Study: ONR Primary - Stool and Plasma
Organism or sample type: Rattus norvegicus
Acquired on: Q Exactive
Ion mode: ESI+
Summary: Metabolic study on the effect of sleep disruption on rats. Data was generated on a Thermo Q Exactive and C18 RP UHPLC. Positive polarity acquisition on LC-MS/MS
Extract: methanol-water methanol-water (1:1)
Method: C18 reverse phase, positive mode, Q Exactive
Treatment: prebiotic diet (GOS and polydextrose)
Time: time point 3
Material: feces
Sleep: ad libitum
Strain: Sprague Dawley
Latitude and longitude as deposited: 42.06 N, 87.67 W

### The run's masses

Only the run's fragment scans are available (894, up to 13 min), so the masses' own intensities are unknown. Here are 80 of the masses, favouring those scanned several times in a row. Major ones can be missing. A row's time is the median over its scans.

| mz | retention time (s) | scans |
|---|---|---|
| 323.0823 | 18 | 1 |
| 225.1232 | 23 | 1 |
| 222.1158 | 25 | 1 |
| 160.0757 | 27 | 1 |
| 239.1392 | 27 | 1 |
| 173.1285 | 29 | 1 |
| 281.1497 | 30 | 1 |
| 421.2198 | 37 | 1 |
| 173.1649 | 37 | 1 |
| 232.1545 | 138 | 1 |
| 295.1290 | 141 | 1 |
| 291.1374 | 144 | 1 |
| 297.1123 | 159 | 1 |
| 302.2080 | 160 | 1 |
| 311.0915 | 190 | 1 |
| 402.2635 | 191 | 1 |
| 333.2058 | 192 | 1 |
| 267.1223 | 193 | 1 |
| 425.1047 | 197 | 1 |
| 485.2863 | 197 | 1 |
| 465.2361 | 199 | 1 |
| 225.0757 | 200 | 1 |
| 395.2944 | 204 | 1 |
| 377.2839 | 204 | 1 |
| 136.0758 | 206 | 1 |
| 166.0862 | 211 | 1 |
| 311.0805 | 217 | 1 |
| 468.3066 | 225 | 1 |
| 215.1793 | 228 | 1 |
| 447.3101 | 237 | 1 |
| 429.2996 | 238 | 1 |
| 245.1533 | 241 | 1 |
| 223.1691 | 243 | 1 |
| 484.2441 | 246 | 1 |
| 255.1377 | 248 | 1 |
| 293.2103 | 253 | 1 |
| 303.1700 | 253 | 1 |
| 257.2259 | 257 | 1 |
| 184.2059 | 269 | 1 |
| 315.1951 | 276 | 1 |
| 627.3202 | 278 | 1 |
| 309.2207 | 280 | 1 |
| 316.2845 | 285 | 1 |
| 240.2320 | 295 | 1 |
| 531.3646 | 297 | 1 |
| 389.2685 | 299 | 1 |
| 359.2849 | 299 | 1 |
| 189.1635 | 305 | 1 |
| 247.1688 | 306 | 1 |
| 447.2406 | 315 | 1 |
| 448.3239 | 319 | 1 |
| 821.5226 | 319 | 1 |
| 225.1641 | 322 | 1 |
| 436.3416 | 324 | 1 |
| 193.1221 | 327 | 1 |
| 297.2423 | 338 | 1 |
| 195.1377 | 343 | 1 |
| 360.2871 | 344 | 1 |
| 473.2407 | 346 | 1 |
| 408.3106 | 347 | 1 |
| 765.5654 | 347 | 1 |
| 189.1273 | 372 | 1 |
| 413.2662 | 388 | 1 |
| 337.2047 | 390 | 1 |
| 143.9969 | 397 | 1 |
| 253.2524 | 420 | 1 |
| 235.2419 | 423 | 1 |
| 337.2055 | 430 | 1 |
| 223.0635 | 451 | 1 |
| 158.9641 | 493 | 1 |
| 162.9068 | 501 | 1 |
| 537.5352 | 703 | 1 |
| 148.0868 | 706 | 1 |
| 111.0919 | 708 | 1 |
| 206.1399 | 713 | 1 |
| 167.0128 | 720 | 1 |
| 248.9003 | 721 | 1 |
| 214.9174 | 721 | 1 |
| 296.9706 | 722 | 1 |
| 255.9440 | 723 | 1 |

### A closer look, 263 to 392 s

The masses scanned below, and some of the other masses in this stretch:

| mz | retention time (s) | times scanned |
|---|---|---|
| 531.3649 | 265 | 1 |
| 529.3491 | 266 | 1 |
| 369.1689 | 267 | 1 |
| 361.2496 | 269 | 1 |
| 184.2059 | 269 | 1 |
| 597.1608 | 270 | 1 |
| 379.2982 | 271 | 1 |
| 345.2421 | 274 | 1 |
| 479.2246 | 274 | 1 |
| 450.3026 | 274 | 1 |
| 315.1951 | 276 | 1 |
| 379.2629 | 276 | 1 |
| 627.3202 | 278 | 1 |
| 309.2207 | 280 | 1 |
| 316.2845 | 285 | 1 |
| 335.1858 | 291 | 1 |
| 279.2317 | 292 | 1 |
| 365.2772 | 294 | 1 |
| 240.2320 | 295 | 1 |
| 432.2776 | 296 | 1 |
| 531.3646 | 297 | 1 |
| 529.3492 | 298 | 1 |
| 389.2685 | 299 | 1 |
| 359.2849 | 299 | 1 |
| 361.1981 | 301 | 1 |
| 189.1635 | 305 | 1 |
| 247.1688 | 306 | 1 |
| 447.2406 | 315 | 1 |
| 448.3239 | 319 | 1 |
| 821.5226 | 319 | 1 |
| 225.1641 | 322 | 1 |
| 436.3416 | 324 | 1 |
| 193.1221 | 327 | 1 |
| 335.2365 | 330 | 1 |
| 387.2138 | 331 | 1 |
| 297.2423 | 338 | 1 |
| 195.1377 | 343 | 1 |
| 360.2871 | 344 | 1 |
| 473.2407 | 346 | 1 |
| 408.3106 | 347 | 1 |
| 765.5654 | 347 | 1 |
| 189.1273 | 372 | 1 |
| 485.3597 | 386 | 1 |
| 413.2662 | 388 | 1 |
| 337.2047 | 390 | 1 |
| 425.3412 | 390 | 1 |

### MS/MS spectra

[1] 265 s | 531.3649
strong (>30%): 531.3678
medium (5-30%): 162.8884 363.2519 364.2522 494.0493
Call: Best ion formula, uncertain: C30H52NaO6+. This scan alone may not settle the call.

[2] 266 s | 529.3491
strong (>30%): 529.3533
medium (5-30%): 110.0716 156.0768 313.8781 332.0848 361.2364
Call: Best ion formula, uncertain: C30H50NaO6+. This scan alone may not settle the call. Confidence 0.84.
Peaks:
- 361.2364 = C20H34NaO4+
- 529.3533 = C30H50NaO6+ (precursor)

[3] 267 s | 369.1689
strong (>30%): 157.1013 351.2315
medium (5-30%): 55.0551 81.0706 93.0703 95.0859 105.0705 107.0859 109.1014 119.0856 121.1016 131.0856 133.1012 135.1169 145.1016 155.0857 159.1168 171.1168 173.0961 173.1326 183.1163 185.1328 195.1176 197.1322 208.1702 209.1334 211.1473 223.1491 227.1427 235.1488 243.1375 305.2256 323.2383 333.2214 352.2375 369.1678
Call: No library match. No confident formula. Small ions: 173.1326 C13H17+, 171.1168 C13H15+, 159.1168 C12H15+, 157.1013 C12H13+, 155.0857 C12H11+, 145.1016 C11H13+, 135.1169 C10H15+, 133.1012 C10H13+, 131.0856 C10H11+, 121.1016 C9H13+, 119.0856 C9H11+, 109.1014 C8H13+, 107.0859 C8H11+, 105.0705 C8H9+, 95.0859 C7H11+, 93.0703 C7H9+, 81.0706 C6H9+.

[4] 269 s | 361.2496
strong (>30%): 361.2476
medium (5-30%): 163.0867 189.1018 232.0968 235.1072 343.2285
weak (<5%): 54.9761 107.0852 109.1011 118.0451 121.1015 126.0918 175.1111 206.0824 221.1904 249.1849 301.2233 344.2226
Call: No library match. No confident formula. Small ions: 126.0918 C7H12NO+, 121.1015 C9H13+, 109.1011 C8H13+.

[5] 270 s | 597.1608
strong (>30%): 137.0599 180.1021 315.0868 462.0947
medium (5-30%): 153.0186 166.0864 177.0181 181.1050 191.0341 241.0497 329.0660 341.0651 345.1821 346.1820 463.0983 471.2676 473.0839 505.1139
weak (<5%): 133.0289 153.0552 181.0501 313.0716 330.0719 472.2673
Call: C30H29O13+; most likely C30H28O13 as [M+H]+. No structure assigned. This scan alone may not settle the call. Confidence 0.77.
Peaks:
- 133.0289 = C8H5O2+
- 137.0599 = C8H9O2+
- 153.0186 = C7H5O4+
- 153.0552 = C8H9O3+
- 177.0181 = C9H5O4+
- 181.0501 = C9H9O4+
- 191.0341 = C10H7O4+
- 241.0497 = C14H9O4+
- 313.0716 = C17H13O6+
- 315.0868 = C17H15O6+
- 329.0660 = C17H13O7+
- 462.0947 = C25H18O9+•
- 505.1139 = C27H21O10+

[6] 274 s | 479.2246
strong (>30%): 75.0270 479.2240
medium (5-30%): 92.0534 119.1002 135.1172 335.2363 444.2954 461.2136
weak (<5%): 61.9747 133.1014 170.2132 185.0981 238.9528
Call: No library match. No confident formula. Small ions: 135.1172 C10H15+, 133.1014 C10H13+.

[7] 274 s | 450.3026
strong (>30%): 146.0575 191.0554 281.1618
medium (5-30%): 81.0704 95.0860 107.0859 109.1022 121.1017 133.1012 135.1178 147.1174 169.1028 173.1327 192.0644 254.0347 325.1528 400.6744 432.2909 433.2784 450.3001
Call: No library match. No confident formula. Precursor loses NH3 to 433.2784. Small ions: 173.1327 C13H17+, 147.1174 C11H15+, 133.1012 C10H13+, 121.1017 C9H13+, 107.0859 C8H11+, 95.0860 C7H11+, 81.0704 C6H9+.

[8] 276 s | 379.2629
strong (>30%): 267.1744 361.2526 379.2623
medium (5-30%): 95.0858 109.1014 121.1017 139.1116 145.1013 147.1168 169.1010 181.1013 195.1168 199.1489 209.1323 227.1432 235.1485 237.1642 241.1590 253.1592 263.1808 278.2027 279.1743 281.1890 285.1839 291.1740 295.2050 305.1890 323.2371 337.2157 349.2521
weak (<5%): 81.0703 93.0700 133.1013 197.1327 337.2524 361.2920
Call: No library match. No confident formula. Precursor loses H2O to 361.2526, CH2O to 349.2521. Small ions: 147.1168 C11H15+, 145.1013 C11H13+, 139.1116 C9H15O+, 133.1013 C10H13+, 121.1017 C9H13+, 109.1014 C8H13+, 95.0858 C7H11+, 93.0700 C7H9+, 81.0703 C6H9+.

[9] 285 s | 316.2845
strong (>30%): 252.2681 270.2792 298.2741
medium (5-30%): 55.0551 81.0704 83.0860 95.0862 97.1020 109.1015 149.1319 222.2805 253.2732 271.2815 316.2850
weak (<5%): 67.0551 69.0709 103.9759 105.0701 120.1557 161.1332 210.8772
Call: C18H38NO3+; most likely C18H37NO3 as [M+H]+. No structure assigned. Confidence 0.99.
Peaks:
- 55.0551 = C4H7+
- 67.0551 = C5H7+
- 69.0709 = C5H9+
- 81.0704 = C6H9+
- 83.0860 = C6H11+
- 95.0862 = C7H11+
- 97.1020 = C7H13+
- 105.0701 = C8H9+
- 109.1015 = C8H13+
- 149.1319 = C11H17+
- 161.1332 = C12H17+
- 270.2792 = C17H36NO+
- 298.2741 = C18H36NO2+
- 316.2850 = C18H38NO3+ (precursor)

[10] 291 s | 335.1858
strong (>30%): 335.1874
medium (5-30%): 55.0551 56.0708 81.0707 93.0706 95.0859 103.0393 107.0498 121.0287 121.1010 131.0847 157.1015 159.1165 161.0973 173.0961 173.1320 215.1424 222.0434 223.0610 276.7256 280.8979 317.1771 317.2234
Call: Best ion formula, uncertain: C19H27O5+. Confidence 0.74.
Peaks:
- 55.0551 = C4H7+
- 81.0707 = C6H9+
- 93.0706 = C7H9+
- 95.0859 = C7H11+
- 103.0393 = C4H7O3+
- 107.0498 = C7H7O+
- 121.0287 = C7H5O2+
- 121.1010 = C9H13+
- 157.1015 = C12H13+
- 159.1165 = C12H15+
- 161.0973 = C11H13O+
- 173.0961 = C12H13O+
- 173.1320 = C13H17+
- 223.0610 = C11H11O5+
- 335.1874 = C19H27O5+ (precursor)

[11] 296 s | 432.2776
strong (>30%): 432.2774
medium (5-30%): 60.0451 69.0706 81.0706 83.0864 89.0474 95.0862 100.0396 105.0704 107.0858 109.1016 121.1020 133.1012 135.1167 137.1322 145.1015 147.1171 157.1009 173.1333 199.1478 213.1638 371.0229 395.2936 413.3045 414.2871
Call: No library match. No confident formula. Small ions: 173.1333 C13H17+, 147.1171 C11H15+, 145.1015 C11H13+, 135.1167 C10H15+, 133.1012 C10H13+, 121.1020 C9H13+, 109.1016 C8H13+, 107.0858 C8H11+, 105.0704 C8H9+, 100.0396 C4H6NO2+, 95.0862 C7H11+, 81.0706 C6H9+.

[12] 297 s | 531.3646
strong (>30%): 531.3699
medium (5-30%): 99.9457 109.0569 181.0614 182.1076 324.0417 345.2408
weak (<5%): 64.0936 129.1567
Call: Best ion formula, uncertain: C30H52NaO6+. This scan alone may not settle the call.

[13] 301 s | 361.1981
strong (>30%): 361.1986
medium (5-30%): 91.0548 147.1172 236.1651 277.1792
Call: Best ion formula, uncertain: C19H30NaO5+.

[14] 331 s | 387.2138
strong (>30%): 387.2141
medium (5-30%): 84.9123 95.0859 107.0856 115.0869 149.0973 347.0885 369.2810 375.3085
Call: Best ion formula, uncertain: C21H32NaO5+. This ion alone may not settle the call.

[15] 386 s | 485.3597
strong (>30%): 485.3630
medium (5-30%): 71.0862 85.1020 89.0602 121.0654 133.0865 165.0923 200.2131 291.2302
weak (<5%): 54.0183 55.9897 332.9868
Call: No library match. No confident formula. Small ions: 133.0865 C6H13O3+, 121.0654 C8H9O+, 89.0602 C4H9O2+, 71.0862 C5H11+. Possible markers: 133.0865 (polyethylene glycol unit), 89.0602 (polyethylene glycol unit).

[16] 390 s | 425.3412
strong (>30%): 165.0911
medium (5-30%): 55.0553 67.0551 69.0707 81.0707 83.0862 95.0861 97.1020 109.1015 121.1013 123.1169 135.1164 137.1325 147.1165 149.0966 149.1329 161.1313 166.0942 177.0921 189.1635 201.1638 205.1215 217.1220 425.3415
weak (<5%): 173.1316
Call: [M+H]+ of C29H44O2; best candidate, uncertain: alpha-Tocotrienol, CC(C)=CCCC(C)=CCCC(C)=CCCC1(C)CCc2c(C)c(O)c(C)c(C)c2O1. Confidence 0.64. Class: Prenol lipids.
Peaks:
- 55.0553 = C4H7+
- 67.0551 = C5H7+
- 69.0707 = C5H9+
- 81.0707 = C6H9+
- 83.0862 = C6H11+
- 95.0861 = C7H11+
- 97.1020 = C7H13+
- 109.1015 = C8H13+
- 121.1013 = C9H13+
- 123.1169 = C9H15+
- 135.1164 = C10H15+
- 137.1325 = C10H17+
- 147.1165 = C11H15+
- 149.0966 = C10H13O+
- 149.1329 = C11H17+
- 165.0911 = C10H13O2+
- 177.0921 = C11H13O2+
- 189.1635 = C14H21+
- 201.1638 = C15H21+
- 217.1220 = C14H17O2+
- 425.3415 = C29H45O2+ (precursor)
Chance of each structure for C29H44O2 [M+H]+:
- alpha-Tocotrienol, CC(C)=CCCC(C)=CCCC(C)=CCCC1(C)CCc2c(C)c(O)c(C)c(C)c2O1 (0.64)
- C=CC(=C(C)CCC=C(C)CCCC(C)C)C1(C)CCc2c(C)c(O)c(C)c(C)c2O1 (0.03)
- not listed (0.33)

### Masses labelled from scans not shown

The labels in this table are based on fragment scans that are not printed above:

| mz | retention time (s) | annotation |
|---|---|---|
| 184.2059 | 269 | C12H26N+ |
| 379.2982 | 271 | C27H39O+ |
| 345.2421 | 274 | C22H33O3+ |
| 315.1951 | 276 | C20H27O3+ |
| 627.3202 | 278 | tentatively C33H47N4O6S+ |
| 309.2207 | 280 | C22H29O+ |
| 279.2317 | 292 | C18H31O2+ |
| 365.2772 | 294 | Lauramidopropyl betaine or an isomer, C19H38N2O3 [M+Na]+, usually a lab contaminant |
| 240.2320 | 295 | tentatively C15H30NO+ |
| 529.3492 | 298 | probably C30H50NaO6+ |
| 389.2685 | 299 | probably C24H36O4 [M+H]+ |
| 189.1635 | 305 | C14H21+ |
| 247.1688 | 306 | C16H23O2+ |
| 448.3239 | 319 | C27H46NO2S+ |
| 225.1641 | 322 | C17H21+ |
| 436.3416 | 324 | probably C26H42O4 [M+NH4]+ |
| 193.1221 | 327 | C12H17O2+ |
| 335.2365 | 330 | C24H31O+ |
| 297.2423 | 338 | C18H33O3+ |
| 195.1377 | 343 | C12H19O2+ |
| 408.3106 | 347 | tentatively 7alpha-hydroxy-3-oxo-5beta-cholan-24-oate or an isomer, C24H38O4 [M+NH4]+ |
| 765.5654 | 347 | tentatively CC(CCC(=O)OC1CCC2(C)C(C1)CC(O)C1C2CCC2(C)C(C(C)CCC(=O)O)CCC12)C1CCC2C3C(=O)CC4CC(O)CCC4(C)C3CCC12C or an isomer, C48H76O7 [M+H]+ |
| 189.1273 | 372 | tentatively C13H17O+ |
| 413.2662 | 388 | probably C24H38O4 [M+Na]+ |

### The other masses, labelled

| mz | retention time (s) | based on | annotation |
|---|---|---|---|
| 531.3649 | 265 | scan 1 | tentatively C30H52NaO6+ |
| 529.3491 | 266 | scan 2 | tentatively C30H50NaO6+ |
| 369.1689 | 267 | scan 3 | unknown |
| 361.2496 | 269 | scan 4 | unknown |
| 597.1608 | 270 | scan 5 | probably C30H28O13 [M+H]+ |
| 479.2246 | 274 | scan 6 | unknown |
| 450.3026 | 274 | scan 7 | unknown |
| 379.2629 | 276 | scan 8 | unknown |
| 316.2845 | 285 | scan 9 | probably C18H37NO3 [M+H]+ |
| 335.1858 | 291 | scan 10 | tentatively C19H27O5+ |
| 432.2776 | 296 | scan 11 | unknown |
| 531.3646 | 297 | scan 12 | tentatively C30H52NaO6+ |
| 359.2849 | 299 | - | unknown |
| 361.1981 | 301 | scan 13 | tentatively C19H30NaO5+ |
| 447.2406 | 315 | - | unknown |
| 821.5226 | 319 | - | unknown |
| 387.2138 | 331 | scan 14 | tentatively C21H32NaO5+ |
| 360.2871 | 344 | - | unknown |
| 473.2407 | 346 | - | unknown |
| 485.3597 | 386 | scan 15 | unknown |
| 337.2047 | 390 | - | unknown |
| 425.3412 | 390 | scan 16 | tentatively alpha-Tocotrienol, C29H44O2 [M+H]+ |